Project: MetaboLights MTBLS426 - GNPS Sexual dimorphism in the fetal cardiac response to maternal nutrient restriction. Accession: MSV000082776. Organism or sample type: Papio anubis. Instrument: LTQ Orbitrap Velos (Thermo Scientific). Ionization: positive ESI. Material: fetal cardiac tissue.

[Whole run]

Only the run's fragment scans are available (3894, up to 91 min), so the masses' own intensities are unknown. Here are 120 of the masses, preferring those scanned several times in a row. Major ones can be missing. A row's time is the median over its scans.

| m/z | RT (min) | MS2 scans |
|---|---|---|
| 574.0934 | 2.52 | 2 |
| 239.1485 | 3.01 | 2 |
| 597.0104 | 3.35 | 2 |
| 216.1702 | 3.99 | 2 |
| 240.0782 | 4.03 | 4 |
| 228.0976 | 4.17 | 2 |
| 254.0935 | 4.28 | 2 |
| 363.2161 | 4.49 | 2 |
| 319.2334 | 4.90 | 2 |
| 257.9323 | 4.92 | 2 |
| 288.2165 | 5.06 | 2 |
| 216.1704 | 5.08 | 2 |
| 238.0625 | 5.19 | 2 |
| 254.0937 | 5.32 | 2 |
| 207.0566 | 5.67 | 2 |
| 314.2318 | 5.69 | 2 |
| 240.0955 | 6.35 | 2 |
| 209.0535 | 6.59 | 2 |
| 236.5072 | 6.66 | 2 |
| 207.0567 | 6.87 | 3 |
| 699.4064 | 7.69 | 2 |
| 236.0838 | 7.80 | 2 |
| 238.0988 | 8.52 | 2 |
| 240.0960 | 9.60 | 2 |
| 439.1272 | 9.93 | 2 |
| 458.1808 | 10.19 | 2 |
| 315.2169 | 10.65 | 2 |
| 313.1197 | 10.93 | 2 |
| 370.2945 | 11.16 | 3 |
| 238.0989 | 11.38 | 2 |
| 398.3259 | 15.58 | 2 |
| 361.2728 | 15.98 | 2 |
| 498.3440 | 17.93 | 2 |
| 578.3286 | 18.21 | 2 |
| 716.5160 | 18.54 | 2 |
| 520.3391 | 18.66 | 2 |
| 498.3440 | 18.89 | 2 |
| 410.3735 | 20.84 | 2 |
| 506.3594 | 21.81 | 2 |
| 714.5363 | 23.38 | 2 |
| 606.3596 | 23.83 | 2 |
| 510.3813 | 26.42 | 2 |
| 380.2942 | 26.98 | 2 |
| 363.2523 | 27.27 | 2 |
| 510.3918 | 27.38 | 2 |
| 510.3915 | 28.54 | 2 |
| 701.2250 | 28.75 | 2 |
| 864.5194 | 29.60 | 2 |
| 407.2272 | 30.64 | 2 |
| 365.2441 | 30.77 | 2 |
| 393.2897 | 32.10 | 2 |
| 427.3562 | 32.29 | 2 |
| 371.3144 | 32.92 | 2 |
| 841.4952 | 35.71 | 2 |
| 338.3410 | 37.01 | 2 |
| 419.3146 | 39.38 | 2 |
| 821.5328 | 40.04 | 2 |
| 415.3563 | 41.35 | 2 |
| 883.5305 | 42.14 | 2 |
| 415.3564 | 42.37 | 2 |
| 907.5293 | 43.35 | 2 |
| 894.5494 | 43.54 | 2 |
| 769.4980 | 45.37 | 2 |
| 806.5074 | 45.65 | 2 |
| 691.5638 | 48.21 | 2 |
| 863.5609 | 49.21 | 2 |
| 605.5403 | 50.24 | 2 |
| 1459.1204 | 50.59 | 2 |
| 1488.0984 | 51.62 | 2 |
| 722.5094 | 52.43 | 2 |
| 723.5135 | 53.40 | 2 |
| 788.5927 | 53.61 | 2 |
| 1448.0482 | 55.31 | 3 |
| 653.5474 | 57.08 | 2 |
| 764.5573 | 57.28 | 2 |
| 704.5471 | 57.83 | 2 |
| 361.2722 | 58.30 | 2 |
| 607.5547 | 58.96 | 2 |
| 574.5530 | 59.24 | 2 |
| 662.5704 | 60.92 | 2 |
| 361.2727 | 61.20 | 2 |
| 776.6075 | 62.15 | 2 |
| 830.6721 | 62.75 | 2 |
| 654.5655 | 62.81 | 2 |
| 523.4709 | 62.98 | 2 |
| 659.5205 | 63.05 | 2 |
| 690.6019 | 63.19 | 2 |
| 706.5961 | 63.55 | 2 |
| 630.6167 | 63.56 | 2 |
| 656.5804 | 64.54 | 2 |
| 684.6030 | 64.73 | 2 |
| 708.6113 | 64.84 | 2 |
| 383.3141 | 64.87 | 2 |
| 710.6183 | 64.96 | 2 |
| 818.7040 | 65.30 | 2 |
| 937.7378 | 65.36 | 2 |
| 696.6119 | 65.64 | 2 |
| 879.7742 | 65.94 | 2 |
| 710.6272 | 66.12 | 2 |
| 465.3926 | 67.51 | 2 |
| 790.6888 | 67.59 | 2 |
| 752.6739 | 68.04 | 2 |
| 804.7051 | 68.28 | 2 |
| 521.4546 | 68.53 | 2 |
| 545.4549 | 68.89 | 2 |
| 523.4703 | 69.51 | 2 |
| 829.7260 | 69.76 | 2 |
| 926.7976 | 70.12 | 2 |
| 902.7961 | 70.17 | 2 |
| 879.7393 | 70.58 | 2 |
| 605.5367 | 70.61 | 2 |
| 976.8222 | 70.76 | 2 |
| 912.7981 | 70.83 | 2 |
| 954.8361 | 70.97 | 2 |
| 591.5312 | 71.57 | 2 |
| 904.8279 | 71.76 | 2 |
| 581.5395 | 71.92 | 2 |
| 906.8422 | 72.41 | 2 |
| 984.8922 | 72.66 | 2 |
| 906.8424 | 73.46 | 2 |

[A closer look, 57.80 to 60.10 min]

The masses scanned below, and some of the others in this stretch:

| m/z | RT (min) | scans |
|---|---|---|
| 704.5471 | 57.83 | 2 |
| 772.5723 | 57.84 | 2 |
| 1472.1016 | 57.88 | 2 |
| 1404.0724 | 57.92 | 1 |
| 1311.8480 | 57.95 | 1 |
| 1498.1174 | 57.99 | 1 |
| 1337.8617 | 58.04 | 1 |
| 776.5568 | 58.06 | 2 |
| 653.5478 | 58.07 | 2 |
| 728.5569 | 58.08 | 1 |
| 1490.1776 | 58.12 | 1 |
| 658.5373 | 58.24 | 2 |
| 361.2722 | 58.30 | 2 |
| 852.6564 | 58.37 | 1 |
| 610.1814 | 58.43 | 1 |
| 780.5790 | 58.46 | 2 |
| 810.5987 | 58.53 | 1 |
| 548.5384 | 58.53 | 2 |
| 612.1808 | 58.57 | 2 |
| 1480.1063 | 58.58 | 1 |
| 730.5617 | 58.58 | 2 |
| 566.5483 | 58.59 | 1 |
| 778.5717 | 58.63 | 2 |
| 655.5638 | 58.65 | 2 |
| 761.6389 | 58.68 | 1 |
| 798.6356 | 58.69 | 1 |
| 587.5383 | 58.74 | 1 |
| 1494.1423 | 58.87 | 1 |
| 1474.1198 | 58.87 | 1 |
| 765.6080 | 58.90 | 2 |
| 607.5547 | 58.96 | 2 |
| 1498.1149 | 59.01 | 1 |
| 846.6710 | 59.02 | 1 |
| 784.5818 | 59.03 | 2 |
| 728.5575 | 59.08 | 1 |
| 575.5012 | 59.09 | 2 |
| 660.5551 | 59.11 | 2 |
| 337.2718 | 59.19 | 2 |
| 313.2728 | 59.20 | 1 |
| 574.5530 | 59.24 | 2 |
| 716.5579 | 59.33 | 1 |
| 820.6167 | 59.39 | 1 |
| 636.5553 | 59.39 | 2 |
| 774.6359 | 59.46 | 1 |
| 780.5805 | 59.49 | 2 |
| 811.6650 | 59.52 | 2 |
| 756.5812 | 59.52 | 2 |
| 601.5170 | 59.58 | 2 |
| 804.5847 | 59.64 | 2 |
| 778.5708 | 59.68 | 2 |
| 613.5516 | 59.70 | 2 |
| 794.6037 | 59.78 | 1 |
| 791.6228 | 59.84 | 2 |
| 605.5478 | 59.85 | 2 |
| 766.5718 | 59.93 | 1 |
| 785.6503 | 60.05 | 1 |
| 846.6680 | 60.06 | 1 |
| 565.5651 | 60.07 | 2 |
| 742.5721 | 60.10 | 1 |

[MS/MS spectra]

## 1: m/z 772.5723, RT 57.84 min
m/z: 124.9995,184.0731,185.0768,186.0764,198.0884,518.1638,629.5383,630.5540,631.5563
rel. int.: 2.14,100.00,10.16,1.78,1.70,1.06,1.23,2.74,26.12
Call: Tentative composition C43H81NO8P+. What was isolated is the M+2 isotope of that ion. Confidence 0.68.

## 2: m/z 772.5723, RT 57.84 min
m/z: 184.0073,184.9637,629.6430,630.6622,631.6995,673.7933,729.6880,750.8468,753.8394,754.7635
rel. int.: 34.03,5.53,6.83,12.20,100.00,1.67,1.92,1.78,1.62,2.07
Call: Tentative composition C43H81NO8P+. What was isolated is the M+2 isotope of that ion.

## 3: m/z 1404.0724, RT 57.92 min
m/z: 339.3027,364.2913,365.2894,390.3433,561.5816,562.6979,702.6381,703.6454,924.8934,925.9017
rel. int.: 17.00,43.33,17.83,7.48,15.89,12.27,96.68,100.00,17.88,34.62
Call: Tentative composition C78H153N2O14P2+. This ion alone may not settle the call. Much of the strong signal is not assigned to this ion.

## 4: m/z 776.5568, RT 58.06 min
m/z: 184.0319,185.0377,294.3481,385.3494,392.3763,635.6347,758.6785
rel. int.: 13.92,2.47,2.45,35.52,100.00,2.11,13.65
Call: Tentative composition C45H79NO7P+. Much of the strong signal is not assigned to this ion.

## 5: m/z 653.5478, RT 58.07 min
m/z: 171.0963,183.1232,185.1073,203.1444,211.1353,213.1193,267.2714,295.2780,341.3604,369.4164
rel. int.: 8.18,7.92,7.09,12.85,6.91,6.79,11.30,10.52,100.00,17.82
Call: Composition C43H73O4+; not identified further. This scan alone may not settle the call. Much of the strong signal is not assigned to this ion.

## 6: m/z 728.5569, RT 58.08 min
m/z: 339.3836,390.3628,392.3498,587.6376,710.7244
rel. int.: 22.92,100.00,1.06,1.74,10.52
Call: Composition C41H79NO7P+; not identified further. This scan alone may not settle the call. Confidence 0.98.

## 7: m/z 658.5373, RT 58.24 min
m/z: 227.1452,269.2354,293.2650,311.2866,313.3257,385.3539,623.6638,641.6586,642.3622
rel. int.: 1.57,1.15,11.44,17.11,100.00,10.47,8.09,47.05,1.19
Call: Composition C41H72NO5+; not identified further. This scan alone may not settle the call. Much of the strong signal is not assigned to this ion.

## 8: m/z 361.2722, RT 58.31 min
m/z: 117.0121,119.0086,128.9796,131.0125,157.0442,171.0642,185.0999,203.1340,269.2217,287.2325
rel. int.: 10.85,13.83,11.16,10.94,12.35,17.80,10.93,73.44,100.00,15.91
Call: Tentative composition C23H37O3+. Much of the strong signal is not assigned to this ion.

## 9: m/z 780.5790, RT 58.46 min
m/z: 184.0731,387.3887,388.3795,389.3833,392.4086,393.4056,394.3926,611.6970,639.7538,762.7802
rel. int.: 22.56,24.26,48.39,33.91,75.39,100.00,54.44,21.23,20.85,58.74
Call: Tentative composition C45H81NO7P+. What was isolated is the M+2 isotope of that ion.

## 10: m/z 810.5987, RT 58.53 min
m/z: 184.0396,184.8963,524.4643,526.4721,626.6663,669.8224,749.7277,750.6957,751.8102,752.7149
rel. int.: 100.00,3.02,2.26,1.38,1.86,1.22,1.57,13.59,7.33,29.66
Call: Likely the lipid PC 38:4 (C46H84NO8P, [M+H]+). Confidence 0.74.
Assigned peaks: 184.0396 C11H6NO2+

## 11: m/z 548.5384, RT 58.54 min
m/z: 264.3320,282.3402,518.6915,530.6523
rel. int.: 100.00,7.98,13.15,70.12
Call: Composition C36H70NO2+; not identified further. This scan alone may not settle the call. Much of the strong signal is not assigned to this ion.

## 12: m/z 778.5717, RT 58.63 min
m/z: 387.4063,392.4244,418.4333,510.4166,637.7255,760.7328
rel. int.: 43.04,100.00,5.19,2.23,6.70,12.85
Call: Tentative composition C45H81NO7P+.
Assigned peaks: 392.4244 C27H54N+

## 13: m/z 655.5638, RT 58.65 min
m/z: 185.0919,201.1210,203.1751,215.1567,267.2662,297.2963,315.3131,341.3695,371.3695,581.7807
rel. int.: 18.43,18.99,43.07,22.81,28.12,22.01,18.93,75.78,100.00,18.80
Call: Composition C43H75O4+; not identified further. This scan alone may not settle the call. Much of the strong signal is not assigned to this ion.

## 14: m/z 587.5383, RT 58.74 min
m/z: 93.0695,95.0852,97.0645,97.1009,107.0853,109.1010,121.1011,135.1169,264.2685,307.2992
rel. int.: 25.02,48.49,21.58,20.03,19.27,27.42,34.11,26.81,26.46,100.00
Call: Tentative composition C39H71O3+.
Assigned peaks: 307.2992 C21H39O+; 135.1169 C10H15+; 121.1011 C9H13+; 109.1010 C8H13+; 107.0853 C8H11+; 97.1009 C7H13+; 97.0645 C6H9O+; 95.0852 C7H11+; 93.0695 C7H9+

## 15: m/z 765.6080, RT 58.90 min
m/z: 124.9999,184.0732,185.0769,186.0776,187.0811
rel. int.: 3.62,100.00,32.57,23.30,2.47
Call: Tentative composition C41H86N2O8P+. This scan alone may not settle the call. Confidence 0.79.
Assigned peaks: 186.0776 C11H10N2O+•; 184.0732 C5H15NO4P+

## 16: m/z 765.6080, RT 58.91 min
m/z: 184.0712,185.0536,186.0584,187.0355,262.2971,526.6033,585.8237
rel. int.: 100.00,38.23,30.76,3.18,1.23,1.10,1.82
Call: Tentative composition C41H86N2O8P+.

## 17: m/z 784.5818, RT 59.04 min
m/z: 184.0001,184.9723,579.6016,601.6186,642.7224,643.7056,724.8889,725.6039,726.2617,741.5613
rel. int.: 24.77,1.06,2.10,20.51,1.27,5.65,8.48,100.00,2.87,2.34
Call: Tentative composition C44H83NO8P+. Much of the strong signal is not assigned to this ion.

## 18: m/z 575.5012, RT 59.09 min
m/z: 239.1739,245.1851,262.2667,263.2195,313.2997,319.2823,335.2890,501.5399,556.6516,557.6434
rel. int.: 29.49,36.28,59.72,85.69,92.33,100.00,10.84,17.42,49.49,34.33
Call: Composition C37H67O4+; not identified further. This scan alone may not settle the call. Much of the strong signal is not assigned to this ion.

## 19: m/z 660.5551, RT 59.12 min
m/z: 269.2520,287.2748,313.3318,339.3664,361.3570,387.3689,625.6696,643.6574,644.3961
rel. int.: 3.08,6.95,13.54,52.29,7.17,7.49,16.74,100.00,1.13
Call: Composition C41H74NO5+; not identified further. This scan alone may not settle the call. Much of the strong signal is not assigned to this ion.

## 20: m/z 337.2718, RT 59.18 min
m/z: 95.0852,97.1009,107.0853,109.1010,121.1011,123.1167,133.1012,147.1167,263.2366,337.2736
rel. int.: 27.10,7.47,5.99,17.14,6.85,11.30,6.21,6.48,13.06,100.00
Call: Likely the lipid MG 18:2 (C21H38O4, [M+H-H2O]+). Confidence 0.72.
Assigned peaks: 337.2736 C21H37O3+ (precursor); 263.2366 C18H31O+ loss of C3H6O2; 147.1167 C11H15+ loss of C10H22O3; 133.1012 C10H13+; 123.1167 C9H15+; 121.1011 C9H13+; 109.1010 C8H13+; 107.0853 C8H11+; 97.1009 C7H13+; 95.0852 C7H11+

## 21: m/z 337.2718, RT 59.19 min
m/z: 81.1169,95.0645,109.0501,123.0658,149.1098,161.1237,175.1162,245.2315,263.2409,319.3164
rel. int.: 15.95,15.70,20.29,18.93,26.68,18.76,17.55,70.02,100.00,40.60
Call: Composition C21H37O3+; not identified further. This scan alone may not settle the call. Much of the strong signal is not assigned to this ion.

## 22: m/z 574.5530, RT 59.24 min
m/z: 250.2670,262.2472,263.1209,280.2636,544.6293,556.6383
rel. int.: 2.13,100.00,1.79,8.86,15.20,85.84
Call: Tentative composition C38H72NO2+. Much of the strong signal is not assigned to this ion.

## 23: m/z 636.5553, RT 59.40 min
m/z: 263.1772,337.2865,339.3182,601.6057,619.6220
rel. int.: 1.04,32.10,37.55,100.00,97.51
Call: Composition C39H74NO5+; not identified further. This scan alone may not settle the call. Much of the strong signal is not assigned to this ion.

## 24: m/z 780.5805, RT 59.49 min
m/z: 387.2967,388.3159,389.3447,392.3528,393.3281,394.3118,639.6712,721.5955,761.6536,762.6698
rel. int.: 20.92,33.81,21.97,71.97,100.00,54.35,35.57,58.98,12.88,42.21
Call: Tentative composition C45H81NO7P+. What was isolated is the M+2 isotope of that ion.

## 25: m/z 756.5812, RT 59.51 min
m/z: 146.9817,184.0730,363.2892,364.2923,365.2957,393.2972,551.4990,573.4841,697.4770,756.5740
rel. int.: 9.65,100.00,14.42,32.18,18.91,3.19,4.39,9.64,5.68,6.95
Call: Tentative composition C43H81NO7P+. What was isolated is the M+2 isotope of that ion. Confidence 0.53.

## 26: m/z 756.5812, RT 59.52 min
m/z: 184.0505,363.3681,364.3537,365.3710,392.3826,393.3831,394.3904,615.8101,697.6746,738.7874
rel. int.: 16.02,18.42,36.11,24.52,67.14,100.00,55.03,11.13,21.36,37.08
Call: Tentative composition C43H81NO7P+. What was isolated is the M+2 isotope of that ion.

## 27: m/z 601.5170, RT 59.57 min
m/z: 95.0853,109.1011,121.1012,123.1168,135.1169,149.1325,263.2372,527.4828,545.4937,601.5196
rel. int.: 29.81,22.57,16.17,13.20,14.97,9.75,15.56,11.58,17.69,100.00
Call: C39H69O4+; most likely C39H70O5 as [M+H-H2O]+. No structure assigned. Confidence 0.85.
Assigned peaks: 601.5196 C39H69O4+ (precursor); 545.4937 C36H65O3+ loss of C3H4O; 527.4828 C36H63O2+ loss of C3H6O2; 263.2372 C18H31O+; 149.1325 C11H17+; 135.1169 C10H15+; 123.1168 C9H15+; 121.1012 C9H13+; 109.1011 C8H13+; 95.0853 C7H11+

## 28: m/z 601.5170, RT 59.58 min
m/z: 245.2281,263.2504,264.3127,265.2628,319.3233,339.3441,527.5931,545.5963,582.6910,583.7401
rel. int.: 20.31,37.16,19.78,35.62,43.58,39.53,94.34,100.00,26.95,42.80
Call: Tentative composition C39H69O4+. Much of the strong signal is not assigned to this ion.

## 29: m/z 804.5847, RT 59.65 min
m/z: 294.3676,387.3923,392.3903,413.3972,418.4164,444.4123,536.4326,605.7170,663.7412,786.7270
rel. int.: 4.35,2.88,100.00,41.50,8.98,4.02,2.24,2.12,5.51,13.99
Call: Composition C47H83NO7P+; not identified further. This scan alone may not settle the call.

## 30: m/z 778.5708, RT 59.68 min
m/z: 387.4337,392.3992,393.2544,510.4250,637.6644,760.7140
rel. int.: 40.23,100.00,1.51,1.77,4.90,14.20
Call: Composition C45H81NO7P+; not identified further. This scan alone may not settle the call. Confidence 0.98.

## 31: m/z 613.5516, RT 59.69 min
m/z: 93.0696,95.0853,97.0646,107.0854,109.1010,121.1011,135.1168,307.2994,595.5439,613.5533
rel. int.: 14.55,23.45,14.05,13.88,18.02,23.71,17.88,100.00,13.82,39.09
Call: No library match. Ranked ion formulas (unconfirmed): C41H73O3+, score 0.86. The first would be C41H72O3 as [M+H]+. Assuming C41H73O3+: assigned ions: 595.5439 C41H71O2+, 307.2994 C21H39O+, 135.1168 C10H15+, 121.1011 C9H13+, 109.1010 C8H13+, 107.0854 C8H11+, 97.0646 C6H9O+, 95.0853 C7H11+, 93.0696 C7H9+. Losses from the precursor: H2O to 595.5439.

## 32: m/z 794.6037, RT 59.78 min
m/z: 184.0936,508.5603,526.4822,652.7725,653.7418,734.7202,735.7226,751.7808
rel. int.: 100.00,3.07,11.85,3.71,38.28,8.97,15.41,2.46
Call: Tentative composition C46H85NO7P+.

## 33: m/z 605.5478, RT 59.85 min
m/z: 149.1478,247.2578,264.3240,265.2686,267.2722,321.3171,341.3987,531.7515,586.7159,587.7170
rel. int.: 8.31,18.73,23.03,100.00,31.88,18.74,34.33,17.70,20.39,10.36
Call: Composition C39H73O4+; not identified further. This scan alone may not settle the call. Much of the strong signal is not assigned to this ion.

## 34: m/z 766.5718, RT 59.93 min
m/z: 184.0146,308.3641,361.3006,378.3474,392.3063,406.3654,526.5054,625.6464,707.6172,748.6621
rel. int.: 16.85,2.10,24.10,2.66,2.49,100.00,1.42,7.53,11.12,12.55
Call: Composition C44H81NO7P+; not identified further. This scan alone may not settle the call.

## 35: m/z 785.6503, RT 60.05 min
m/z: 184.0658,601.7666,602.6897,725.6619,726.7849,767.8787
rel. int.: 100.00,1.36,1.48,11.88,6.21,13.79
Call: Tentative composition C45H90N2O6P+.

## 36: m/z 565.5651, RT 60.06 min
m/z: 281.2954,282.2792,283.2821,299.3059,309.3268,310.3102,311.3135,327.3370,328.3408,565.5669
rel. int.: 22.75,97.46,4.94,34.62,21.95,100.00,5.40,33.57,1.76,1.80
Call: Likely N-[2-(hexadecanoylamino)ethyl]octadecanamide, CCCCCCCCCCCCCCCCCC(=O)NCCNC(=O)CCCCCCCCCCCCCCC or a close isomer (C36H72N2O2, [M+H]+). Confidence 0.73.
Assigned peaks: 565.5669 C36H73N2O2+ (precursor); 327.3370 C20H43N2O+; 310.3102 C20H40NO+; 309.3268 C20H41N2+; 299.3059 C18H39N2O+; 282.2792 C18H36NO+; 281.2954 C18H37N2+

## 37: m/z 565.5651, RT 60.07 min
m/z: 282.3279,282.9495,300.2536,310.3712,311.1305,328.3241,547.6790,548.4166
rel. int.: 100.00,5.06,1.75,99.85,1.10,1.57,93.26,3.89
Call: Composition C36H73N2O2+; not identified further. This scan alone may not settle the call. Much of the strong signal is not assigned to this ion.

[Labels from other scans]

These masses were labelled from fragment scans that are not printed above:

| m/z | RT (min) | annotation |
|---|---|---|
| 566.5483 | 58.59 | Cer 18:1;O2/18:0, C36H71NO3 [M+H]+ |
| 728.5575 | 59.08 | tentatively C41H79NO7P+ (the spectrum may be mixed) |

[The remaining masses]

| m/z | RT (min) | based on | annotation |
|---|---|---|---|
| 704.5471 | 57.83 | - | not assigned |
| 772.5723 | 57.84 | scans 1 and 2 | perhaps an isotope peak of C43H81NO8P+ |
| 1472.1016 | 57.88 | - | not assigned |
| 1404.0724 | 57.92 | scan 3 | tentatively C78H153N2O14P2+ (the spectrum may be mixed) |
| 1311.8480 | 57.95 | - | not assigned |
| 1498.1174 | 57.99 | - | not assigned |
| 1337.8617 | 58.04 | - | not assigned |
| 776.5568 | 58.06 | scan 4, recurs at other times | tentatively C45H79NO7P+ (the spectrum may be mixed) (perhaps background, or a peak's tail) |
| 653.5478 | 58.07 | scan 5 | probably C43H73O4+ (the spectrum may be mixed) |
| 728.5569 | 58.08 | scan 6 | probably C41H79NO7P+ |
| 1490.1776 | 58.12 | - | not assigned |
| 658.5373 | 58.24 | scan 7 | probably C41H72NO5+ (the spectrum may be mixed) |
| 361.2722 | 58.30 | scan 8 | tentatively C23H37O3+ (the spectrum may be mixed) |
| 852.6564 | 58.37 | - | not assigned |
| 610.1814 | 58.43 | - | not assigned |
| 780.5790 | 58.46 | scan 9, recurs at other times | perhaps an isotope peak of C45H81NO7P+ (perhaps background, or a peak's tail) |
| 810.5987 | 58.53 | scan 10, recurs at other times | likely PC 38:4, C46H84NO8P [M+H]+ (perhaps background, or a peak's tail) |
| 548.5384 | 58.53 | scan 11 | probably C36H70NO2+ (the spectrum may be mixed) |
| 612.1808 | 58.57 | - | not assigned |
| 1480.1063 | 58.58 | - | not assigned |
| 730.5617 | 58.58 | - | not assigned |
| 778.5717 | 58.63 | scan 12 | tentatively C45H81NO7P+ |
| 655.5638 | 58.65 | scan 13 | probably C43H75O4+ (the spectrum may be mixed) |
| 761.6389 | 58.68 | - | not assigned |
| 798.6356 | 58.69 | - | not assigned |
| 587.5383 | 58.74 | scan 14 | tentatively C39H71O3+ |
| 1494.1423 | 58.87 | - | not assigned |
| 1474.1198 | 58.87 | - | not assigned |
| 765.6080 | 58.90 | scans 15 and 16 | tentatively C41H86N2O8P+ |
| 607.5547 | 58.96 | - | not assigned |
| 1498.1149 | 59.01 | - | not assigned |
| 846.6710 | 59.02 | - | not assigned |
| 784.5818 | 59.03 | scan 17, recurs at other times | tentatively C44H83NO8P+ (the spectrum may be mixed) (perhaps background, or a peak's tail) |
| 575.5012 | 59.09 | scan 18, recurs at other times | probably C37H67O4+ (the spectrum may be mixed) (perhaps background, or a peak's tail) |
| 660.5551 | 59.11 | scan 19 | probably C41H74NO5+ (the spectrum may be mixed) |
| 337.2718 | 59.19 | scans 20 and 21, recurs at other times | likely MG 18:2, C21H38O4 [M+H-H2O]+ (perhaps background, or a peak's tail) |
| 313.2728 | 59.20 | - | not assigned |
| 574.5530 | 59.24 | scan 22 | tentatively C38H72NO2+ (the spectrum may be mixed) |
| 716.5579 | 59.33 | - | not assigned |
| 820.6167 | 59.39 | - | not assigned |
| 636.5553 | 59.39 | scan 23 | probably C39H74NO5+ (the spectrum may be mixed) |
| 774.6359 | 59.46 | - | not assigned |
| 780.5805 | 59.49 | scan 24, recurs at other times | perhaps an isotope peak of C45H81NO7P+ (perhaps background, or a peak's tail) |
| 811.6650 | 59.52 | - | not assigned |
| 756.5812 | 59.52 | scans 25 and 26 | perhaps an isotope peak of C43H81NO7P+ |
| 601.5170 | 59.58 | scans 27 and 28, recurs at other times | probably C39H70O5 [M+H-H2O]+ (perhaps background, or a peak's tail) |
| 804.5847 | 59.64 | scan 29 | probably C47H83NO7P+ |
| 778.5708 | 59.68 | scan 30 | probably C45H81NO7P+ |
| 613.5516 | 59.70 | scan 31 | not assigned |
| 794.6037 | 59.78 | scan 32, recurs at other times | tentatively C46H85NO7P+ (perhaps background, or a peak's tail) |
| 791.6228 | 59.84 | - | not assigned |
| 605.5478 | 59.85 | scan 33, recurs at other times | probably C39H73O4+ (the spectrum may be mixed) (perhaps background, or a peak's tail) |
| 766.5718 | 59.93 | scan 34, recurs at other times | probably C44H81NO7P+ (perhaps background, or a peak's tail) |
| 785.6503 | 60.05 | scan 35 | tentatively C45H90N2O6P+ |
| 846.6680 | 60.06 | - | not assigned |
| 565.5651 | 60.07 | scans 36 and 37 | likely N-[2-(hexadecanoylamino)ethyl]octadecanamide or an isomer, C36H72N2O2 [M+H]+, usually a lab contaminant |
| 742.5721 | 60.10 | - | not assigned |